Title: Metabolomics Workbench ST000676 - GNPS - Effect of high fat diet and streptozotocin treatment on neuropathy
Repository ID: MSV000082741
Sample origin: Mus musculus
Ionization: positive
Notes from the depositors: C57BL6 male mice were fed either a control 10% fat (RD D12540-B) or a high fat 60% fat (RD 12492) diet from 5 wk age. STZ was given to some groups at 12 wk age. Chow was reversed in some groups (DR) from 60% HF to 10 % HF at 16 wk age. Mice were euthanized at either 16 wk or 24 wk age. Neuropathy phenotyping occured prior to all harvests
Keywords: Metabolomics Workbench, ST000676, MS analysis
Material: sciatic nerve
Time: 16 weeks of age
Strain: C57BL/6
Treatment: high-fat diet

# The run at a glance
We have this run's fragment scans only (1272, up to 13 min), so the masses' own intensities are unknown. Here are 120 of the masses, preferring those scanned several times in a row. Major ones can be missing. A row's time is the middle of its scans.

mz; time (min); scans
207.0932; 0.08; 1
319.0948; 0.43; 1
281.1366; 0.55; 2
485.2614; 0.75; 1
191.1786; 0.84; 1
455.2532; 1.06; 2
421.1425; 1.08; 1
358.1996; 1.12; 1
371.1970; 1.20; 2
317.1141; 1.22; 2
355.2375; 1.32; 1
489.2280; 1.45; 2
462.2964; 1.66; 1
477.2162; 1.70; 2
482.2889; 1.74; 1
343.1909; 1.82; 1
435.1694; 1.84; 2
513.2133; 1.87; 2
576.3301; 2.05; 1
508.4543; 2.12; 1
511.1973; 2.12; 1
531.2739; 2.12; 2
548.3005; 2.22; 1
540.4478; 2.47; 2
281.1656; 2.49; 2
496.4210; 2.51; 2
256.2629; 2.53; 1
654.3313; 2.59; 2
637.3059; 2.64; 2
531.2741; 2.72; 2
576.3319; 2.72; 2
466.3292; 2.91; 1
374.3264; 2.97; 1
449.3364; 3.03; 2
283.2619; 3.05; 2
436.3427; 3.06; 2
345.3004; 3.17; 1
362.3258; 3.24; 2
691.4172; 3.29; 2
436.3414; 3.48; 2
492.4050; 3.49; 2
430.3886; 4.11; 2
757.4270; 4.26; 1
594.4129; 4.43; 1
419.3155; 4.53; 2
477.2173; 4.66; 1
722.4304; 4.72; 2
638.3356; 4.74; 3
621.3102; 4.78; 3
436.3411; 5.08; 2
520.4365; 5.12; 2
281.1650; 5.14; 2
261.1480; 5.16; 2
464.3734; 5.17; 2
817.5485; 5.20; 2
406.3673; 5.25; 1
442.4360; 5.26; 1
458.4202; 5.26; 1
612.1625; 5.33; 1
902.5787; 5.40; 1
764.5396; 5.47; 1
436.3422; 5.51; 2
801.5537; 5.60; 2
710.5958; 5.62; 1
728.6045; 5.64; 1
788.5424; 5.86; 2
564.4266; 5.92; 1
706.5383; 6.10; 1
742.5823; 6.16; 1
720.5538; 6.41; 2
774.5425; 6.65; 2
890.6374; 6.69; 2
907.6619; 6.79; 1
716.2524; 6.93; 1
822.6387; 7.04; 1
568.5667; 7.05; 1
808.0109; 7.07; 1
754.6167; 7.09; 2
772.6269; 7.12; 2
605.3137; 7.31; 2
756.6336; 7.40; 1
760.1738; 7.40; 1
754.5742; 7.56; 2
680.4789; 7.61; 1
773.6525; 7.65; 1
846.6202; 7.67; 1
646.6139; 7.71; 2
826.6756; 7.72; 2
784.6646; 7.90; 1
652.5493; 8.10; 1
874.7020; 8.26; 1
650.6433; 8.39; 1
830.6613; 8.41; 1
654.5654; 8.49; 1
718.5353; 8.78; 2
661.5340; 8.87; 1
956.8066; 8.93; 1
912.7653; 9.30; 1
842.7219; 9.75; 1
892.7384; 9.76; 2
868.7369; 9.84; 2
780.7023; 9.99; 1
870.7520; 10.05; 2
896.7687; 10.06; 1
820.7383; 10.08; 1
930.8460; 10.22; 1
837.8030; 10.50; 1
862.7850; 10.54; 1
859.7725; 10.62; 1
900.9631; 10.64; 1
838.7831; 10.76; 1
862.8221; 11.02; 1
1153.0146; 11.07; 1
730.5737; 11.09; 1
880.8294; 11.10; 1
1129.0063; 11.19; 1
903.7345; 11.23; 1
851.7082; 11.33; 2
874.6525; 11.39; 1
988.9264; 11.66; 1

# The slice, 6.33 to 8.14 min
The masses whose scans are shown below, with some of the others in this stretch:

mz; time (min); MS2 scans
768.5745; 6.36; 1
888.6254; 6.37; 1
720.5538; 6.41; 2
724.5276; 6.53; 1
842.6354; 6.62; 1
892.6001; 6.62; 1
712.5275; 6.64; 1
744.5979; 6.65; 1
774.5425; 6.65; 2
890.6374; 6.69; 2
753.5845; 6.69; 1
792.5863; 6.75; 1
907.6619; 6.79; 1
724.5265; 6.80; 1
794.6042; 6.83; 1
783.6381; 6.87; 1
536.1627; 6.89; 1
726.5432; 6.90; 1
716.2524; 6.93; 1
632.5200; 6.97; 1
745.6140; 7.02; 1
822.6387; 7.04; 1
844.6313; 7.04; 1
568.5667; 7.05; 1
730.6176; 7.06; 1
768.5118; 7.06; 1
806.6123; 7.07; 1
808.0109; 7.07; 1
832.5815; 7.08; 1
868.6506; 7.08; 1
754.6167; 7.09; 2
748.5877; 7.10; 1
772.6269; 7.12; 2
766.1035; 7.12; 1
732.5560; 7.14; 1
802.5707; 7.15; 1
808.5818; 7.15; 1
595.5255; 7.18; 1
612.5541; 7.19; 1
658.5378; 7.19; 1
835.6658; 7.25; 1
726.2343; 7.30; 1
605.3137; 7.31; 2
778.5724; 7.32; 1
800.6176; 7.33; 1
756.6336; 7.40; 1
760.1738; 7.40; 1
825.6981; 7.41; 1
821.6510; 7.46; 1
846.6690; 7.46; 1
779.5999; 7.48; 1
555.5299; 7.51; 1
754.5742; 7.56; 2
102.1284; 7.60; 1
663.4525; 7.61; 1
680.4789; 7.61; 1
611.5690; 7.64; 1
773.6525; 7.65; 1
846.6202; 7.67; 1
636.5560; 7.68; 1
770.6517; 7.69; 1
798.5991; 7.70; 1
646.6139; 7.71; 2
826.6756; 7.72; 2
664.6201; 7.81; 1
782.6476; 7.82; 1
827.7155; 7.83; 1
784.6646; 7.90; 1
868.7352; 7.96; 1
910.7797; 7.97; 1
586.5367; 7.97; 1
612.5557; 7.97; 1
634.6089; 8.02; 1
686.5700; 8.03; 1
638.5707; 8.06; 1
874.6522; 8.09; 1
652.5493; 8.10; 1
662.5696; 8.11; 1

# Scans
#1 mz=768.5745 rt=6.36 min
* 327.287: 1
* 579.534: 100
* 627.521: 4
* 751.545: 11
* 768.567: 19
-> Likely formula C40H79O10P ([M+NH4]+, ion C40H83NO10P+). Confidence 0.99. Class: Glycerophospholipids.
Peaks:
- 768.567 precursor
- 751.545 C40H80O10P+ loss of NH3
- 579.534 C37H71O4+

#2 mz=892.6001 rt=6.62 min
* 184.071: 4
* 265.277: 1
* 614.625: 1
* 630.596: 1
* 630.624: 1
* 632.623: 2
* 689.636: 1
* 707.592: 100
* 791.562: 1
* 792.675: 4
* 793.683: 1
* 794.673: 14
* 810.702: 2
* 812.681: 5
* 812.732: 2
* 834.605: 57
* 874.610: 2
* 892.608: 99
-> PS 44:6, C50H86NO10P, [M+H]+; phosphatidylserine by its class-specific fragments.

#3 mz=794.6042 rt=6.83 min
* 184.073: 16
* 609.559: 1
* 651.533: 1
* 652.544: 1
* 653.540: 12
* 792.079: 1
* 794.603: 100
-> [M+H]+ of PC O-38:5, C46H84NO7P (rule-based lipid annotation).
Peaks:
- 794.603 precursor
- 652.544 C39H75NO4P+
- 184.073 C5H15NO4P+

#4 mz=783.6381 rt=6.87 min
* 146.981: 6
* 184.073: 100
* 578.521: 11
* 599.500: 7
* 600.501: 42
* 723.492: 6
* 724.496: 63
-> Likely formula C45H87N2O6P ([M+H]+, ion C45H88N2O6P+). Confidence 0.98. Class: Sphingolipids.
Peaks:
- 184.073 C5H15NO4P+

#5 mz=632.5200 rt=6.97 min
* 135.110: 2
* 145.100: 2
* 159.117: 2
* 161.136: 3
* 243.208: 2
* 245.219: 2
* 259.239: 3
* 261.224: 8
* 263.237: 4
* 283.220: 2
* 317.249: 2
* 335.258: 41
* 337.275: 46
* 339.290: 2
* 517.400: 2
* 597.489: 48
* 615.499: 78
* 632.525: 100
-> The ion is C39H70NO5+. Confidence 1.00. Class: Glycerolipids.
Peaks:
- 632.525 precursor
- 615.499 C39H67O5+ loss of NH3
- 597.489 C39H65O4+ loss of H2O + NH3
- 335.258 C21H35O3+
- 263.237 C18H31O+

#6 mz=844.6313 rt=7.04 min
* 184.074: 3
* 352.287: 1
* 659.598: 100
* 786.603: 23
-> Probably HexCer 42:4;O3, C48H87NO9, as [M+Na]+. Another ion of the same compound would help confirm this. Confidence 0.83.
Peaks:
- 786.603 C48H82O8+•
- 659.598 C43H79O4+

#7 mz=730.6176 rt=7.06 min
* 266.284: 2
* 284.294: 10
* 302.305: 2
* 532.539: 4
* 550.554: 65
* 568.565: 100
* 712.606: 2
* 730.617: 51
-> Probably HexCer 36:0;O2, C42H83NO8, as [M+H]+. Confidence 0.81.
Peaks:
- 730.617 precursor
- 568.565 C36H74NO3+
- 550.554 C36H72NO2+
- 284.294 C18H38NO+

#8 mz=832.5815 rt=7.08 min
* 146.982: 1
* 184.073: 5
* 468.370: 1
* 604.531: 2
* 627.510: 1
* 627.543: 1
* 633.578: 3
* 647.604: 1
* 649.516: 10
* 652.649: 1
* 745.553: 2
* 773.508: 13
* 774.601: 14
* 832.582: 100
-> Ion formula probably C46H84NNaO8P+. Confidence 0.76. Class: Glycerophospholipids. This scan alone may not settle the call.
Peaks:
- 832.582 precursor
- 773.508 C43H75NaO8P+ loss of C3H9N
- 604.531 C38H70NO4+

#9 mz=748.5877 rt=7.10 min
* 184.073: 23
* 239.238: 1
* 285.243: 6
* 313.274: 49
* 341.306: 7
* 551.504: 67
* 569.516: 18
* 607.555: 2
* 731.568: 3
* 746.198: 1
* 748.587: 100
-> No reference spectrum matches. Ranked ion formulas (unconfirmed): C41H83NO8P+, score 0.24; C48H78NO5+, score 0.11.

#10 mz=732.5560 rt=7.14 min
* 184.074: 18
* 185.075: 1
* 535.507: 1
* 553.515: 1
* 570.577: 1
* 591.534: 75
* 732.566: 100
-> Level 4: C40H79NO8P+.
Peaks:
- 591.534 C38H71O4+
- 184.074 C5H15NO4P+

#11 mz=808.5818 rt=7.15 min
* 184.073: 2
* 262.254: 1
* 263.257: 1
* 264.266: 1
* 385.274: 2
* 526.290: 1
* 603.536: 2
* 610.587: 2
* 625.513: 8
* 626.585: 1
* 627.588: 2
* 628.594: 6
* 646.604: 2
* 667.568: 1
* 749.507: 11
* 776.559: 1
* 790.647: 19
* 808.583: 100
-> Ion formula probably C44H84NNaO8P+. Confidence 0.59. Class: Glycerophospholipids.
Peaks:
- 808.583 precursor
- 776.559 C43H80NNaO7P+ loss of CH4O
- 749.507 C41H75NaO8P+ loss of C3H9N
- 627.588 C39H79O5+
- 603.536 C39H71O4+
- 526.290 C25H46NNaO7P+
- 385.274 C25H37O3+
- 262.254 C18H32N+

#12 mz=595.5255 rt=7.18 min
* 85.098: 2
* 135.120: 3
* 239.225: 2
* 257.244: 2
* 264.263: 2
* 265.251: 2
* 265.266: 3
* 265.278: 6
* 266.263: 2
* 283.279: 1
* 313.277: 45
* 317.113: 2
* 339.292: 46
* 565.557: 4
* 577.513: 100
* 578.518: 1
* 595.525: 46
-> Ion formula probably C37H71O5+. This scan alone may not settle the call.

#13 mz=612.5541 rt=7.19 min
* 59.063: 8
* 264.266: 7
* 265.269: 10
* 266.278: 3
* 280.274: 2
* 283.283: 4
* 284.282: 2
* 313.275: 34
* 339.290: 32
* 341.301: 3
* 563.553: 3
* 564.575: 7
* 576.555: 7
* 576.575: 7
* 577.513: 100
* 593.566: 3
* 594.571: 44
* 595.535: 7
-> diacylglycerol; DG 16:0_18:1; C37H70O5; [M+NH4]+.
Peaks:
- 339.290 C21H39O3+
- 313.275 C19H37O3+
- 264.266 C18H34N+

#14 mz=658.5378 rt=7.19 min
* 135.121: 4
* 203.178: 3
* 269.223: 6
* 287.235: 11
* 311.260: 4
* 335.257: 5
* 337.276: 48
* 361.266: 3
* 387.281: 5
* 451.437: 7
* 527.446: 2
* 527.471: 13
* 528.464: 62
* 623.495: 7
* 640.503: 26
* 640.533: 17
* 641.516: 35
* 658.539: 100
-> Ion formula probably C41H72NO5+. Confidence 0.80. Class: Glycerolipids.
Peaks:
- 658.539 precursor
- 641.516 C41H69O5+ loss of NH3
- 640.503 C41H68O5+•
- 528.464 C31H62NO5+
- 527.471 C35H61NO2+•
- 337.276 C24H35N+•
- 335.257 C21H35O3+
- 287.235 C20H31O+
- 203.178 C15H23+

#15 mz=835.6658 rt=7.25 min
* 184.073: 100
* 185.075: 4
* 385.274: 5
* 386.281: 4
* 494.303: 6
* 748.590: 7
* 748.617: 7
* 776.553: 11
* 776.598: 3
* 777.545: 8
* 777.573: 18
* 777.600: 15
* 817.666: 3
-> Ion formula probably C49H92N2O6P+. Confidence 0.70.
Peaks:
- 777.600 C46H84NO6P+•
- 494.303 C27H45NO5P+
- 184.073 C5H15NO4P+

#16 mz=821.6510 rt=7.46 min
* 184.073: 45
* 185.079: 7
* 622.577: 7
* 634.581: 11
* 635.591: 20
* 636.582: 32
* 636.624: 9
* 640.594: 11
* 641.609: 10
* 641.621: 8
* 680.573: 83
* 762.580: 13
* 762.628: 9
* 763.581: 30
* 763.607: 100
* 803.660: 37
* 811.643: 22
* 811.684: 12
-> Tentatively the lipid SM 43:4;O3 (C48H91N2O7P, [M+H-H2O]+). Confidence 0.56.
Peaks:
- 763.607 C45H84N2O5P+ loss of C3H6O
- 762.580 C45H81NO6P+ loss of C3H9N
- 680.573 C41H79NO4P+
- 636.624 C41H82NO3+
- 184.073 C5H15NO4P+

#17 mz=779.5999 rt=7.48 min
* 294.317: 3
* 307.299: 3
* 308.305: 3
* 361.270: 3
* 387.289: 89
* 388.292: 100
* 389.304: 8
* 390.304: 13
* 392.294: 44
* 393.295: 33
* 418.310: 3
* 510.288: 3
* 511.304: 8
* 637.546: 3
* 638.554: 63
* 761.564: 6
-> The ion is C44H84NaO9+. Another ion of the same compound would help confirm this. Confidence 0.93.
Peaks:
- 393.295 C22H42NaO4+
- 392.294 C24H40O4+•
- 387.289 C25H39O3+

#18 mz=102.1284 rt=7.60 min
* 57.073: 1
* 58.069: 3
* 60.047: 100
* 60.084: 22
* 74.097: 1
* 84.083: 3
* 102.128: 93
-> Ion formula probably C6H16N+.

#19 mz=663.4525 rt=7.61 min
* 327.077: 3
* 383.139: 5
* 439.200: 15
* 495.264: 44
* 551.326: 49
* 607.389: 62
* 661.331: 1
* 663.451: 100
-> Neutral formula C42H63O4P ([M+H]+); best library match Tris(2,4-di-tert-butylphenyl)phosphate, SMILES CC(C)(C)c1ccc(OP(=O)(Oc2ccc(C(C)(C)C)cc2C(C)(C)C)Oc2ccc(C(C)(C)C)cc2C(C)(C)C)c(C(C)(C)C)c1. Compound class: Organic phosphoric acids and derivatives.
Peaks:
- 663.451 precursor
- 607.389 C38H56O4P+ loss of C4H8
- 551.326 C34H48O4P+
- 495.264 C30H40O4P+
- 439.200 C26H32O4P+
- 383.139 C22H24O4P+

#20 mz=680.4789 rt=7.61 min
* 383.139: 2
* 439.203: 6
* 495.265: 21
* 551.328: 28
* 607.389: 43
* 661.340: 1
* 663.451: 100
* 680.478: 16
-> Elutes with scan 19, and the two masses fit one molecule, C42H63O4P, as [M+H]+ there and [M+NH4]+ here. [M+NH4]+ of C42H63O4P; best candidate, uncertain: Tris(2,4-di-tert-butylphenyl)phosphate, CC(C)(C)c1ccc(OP(=O)(Oc2ccc(C(C)(C)C)cc2C(C)(C)C)Oc2ccc(C(C)(C)C)cc2C(C)(C)C)c(C(C)(C)C)c1. Confidence 0.61. Class: Organic phosphoric acids and derivatives.
Peaks:
- 680.478 precursor
- 663.451 C42H64O4P+ loss of NH3
- 607.389 C38H56O4P+ loss of C4H11N
- 551.328 C34H48O4P+
- 495.265 C30H40O4P+
- 439.203 C26H32O4P+
Candidates for C42H63O4P [M+NH4]+, with the chance of each:
- Tris(2,4-di-tert-butylphenyl)phosphate, CC(C)(C)c1ccc(OP(=O)(Oc2ccc(C(C)(C)C)cc2C(C)(C)C)Oc2ccc(C(C)(C)C)cc2C(C)(C)C)c(C(C)(C)C)c1 (0.61)
- tris(3,5-ditert-butylphenyl) phosphate, CC(C)(C)c1cc(OP(=O)(Oc2cc(C(C)(C)C)cc(C(C)(C)C)c2)Oc2cc(C(C)(C)C)cc(C(C)(C)C)c2)cc(C(C)(C)C)c1 (0.04)
- something else (0.35)

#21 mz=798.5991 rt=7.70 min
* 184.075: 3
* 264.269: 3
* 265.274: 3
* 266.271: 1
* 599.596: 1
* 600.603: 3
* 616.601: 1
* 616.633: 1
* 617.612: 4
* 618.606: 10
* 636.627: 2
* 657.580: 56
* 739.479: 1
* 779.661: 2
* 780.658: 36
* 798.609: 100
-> phosphatidylethanolamine; PE 40:3; C45H84NO8P; [M+H]+.
Peaks:
- 657.580 C43H77O4+
- 636.627 C41H82NO3+
- 600.603 C41H78NO+
- 264.269 C18H34N+

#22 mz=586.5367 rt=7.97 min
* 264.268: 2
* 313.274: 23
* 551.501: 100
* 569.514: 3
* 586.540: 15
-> Likely formula C35H68O5 ([M+NH4]+, ion C35H72NO5+). Confidence 0.98. Class: Glycerolipids.
Peaks:
- 586.540 precursor
- 551.501 C35H67O4+ loss of H2O + NH3
- 313.274 C19H37O3+

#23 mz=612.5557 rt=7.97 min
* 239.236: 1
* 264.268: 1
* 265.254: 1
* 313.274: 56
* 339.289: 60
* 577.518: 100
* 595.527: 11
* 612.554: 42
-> diacylglycerol; DG 16:0_18:1; C37H70O5; [M+NH4]+.
Peaks:
- 612.554 precursor
- 595.527 C37H71O5+ loss of NH3
- 577.518 C37H69O4+ loss of H2O + NH3
- 339.289 C21H39O3+
- 313.274 C19H37O3+

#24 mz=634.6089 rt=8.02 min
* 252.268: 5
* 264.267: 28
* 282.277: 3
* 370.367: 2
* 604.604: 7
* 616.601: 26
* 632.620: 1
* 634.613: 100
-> Lipid: Cer 18:1;O2/23:1 (C41H79NO3, [M+H]+). Double-bond positions are not determined.
Peaks:
- 634.613 precursor
- 616.601 C41H78NO2+ loss of H2O
- 604.604 C40H78NO2+ loss of CH2O
- 370.367 C23H48NO2+
- 282.277 C18H36NO+
- 264.267 C18H34N+
- 252.268 C17H34N+

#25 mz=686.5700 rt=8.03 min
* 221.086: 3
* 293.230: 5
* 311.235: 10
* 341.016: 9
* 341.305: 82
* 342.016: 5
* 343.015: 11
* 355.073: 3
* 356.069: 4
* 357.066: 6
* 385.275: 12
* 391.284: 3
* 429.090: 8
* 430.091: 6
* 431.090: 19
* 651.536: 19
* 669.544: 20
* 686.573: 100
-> [M+NH4]+ of DG 18:0_22:6, C43H72O5 (rule-based lipid annotation).
Peaks:
- 686.573 precursor
- 669.544 C43H73O5+ loss of NH3
- 651.536 C43H71O4+ loss of H2O + NH3
- 385.275 C25H37O3+
- 341.305 C21H41O3+
- 311.235 C22H31O+

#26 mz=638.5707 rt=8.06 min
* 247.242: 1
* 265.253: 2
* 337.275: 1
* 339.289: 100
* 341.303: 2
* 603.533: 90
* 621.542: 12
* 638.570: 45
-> Level 3: DG 18:1_18:1 | C39H72O5 | [M+NH4]+.
Peaks:
- 638.570 precursor
- 621.542 C39H73O5+ loss of NH3
- 603.533 C39H71O4+ loss of H2O + NH3
- 339.289 C21H39O3+

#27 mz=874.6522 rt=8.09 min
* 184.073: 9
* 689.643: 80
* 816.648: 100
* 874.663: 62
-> Likely formula C48H92NO10P ([M+H]+, ion C48H93NO10P+). Confidence 1.00. Class: Glycerophospholipids.
Peaks:
- 816.648 C46H91NO8P+ loss of C2H2O2
- 689.643 C45H85O4+
- 184.073 C5H15NO4P+

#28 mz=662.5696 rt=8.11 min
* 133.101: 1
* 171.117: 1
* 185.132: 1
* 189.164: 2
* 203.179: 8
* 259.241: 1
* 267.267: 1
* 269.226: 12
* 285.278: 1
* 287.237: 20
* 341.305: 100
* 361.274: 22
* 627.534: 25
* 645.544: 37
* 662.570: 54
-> Level 3: DG 18:0_20:4 | C41H72O5 | [M+NH4]+.
Peaks:
- 662.570 precursor
- 645.544 C41H73O5+ loss of NH3
- 627.534 C41H71O4+ loss of H2O + NH3
- 361.274 C23H37O3+
- 341.305 C21H41O3+
- 287.237 C20H31O+
- 269.226 C20H29+
- 203.179 C15H23+

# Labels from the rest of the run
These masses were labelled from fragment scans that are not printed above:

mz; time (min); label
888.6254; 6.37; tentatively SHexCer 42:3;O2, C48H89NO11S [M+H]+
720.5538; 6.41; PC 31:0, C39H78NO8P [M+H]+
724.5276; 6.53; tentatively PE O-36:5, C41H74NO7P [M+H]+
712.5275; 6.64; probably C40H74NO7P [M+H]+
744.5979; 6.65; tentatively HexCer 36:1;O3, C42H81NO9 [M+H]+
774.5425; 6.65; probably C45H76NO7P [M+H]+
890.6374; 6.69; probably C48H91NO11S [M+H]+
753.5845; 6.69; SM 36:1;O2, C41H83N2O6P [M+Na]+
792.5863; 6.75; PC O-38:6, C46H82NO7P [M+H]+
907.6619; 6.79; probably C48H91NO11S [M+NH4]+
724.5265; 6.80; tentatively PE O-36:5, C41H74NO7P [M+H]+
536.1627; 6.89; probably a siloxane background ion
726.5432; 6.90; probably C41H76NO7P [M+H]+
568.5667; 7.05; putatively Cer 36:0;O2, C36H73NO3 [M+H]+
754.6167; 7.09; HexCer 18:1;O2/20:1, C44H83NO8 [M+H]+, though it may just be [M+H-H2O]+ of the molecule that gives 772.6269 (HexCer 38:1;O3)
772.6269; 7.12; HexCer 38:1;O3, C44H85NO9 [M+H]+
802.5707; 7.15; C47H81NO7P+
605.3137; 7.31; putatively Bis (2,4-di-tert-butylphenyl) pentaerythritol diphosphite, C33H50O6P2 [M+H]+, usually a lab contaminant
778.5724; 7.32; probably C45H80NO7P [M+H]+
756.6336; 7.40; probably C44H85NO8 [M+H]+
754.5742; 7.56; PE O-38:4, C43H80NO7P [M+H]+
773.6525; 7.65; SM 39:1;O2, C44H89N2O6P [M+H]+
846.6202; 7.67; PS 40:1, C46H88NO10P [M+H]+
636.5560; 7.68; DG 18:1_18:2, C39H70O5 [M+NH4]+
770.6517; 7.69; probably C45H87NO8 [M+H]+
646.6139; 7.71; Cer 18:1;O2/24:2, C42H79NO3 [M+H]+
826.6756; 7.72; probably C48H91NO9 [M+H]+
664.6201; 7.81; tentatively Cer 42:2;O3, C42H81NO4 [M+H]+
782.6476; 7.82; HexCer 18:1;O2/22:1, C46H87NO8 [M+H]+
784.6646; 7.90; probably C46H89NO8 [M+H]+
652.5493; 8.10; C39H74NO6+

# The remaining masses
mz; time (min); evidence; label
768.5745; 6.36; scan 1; probably C40H79O10P [M+NH4]+
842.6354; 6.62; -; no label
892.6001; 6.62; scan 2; PS 44:6, C50H86NO10P [M+H]+
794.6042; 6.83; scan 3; PC O-38:5, C46H84NO7P [M+H]+
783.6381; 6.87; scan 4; probably C45H87N2O6P [M+H]+
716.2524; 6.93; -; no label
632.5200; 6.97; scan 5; C39H70NO5+
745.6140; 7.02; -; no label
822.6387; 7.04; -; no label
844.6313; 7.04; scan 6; likely HexCer 42:4;O3, C48H87NO9 [M+Na]+
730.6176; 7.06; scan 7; likely HexCer 36:0;O2, C42H83NO8 [M+H]+
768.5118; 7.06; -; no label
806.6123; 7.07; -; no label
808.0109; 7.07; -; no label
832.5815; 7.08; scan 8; tentatively C46H84NNaO8P+
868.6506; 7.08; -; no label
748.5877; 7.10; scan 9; no label
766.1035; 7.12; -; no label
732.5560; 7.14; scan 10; C40H79NO8P+
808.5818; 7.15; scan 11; tentatively C44H84NNaO8P+
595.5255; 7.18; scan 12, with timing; probably [M+H]+ of the molecule that gives 612.5541 (DG 16:0_18:1)
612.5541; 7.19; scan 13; DG 16:0_18:1, C37H70O5 [M+NH4]+
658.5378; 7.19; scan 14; tentatively C41H72NO5+
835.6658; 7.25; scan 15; tentatively C49H92N2O6P+
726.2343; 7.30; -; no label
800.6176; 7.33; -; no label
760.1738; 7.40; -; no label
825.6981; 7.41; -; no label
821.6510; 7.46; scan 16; tentatively SM 43:4;O3, C48H91N2O7P [M+H-H2O]+
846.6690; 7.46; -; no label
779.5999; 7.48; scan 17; probably C44H84NaO9+
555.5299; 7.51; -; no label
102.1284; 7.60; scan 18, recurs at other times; tentatively C6H16N+ (perhaps background, or a peak's tail)
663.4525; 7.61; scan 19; putatively Tris(2,4-di-tert-butylphenyl)phosphate, C42H63O4P [M+H]+, usually a lab contaminant
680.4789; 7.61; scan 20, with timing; probably [M+NH4]+ of the molecule that gives 663.4525 (putatively Tris(2,4-di-tert-butylphenyl)phosphate), usually a lab contaminant
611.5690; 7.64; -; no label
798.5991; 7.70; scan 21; PE 40:3, C45H84NO8P [M+H]+
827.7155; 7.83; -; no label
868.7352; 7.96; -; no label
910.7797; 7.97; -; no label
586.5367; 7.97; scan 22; probably C35H68O5 [M+NH4]+
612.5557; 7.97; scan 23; DG 16:0_18:1, C37H70O5 [M+NH4]+
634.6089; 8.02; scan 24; Cer 18:1;O2/23:1, C41H79NO3 [M+H]+
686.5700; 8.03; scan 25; DG 18:0_22:6, C43H72O5 [M+NH4]+
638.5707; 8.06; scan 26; DG 18:1_18:1, C39H72O5 [M+NH4]+
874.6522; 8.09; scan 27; probably C48H92NO10P [M+H]+
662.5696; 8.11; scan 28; DG 18:0_20:4, C41H72O5 [M+NH4]+

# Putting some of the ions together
- At 7.19 min, 2 masses probably come from one molecule, DG 16:0_18:1 (C37H70O5): 612.5541 [M+NH4]+ and 595.5255 [M+H]+.
- At 7.61 min, 2 masses probably come from one molecule, putatively Tris(2,4-di-tert-butylphenyl)phosphate (C42H63O4P), usually a lab contaminant: 663.4525 [M+H]+ and 680.4789 [M+NH4]+.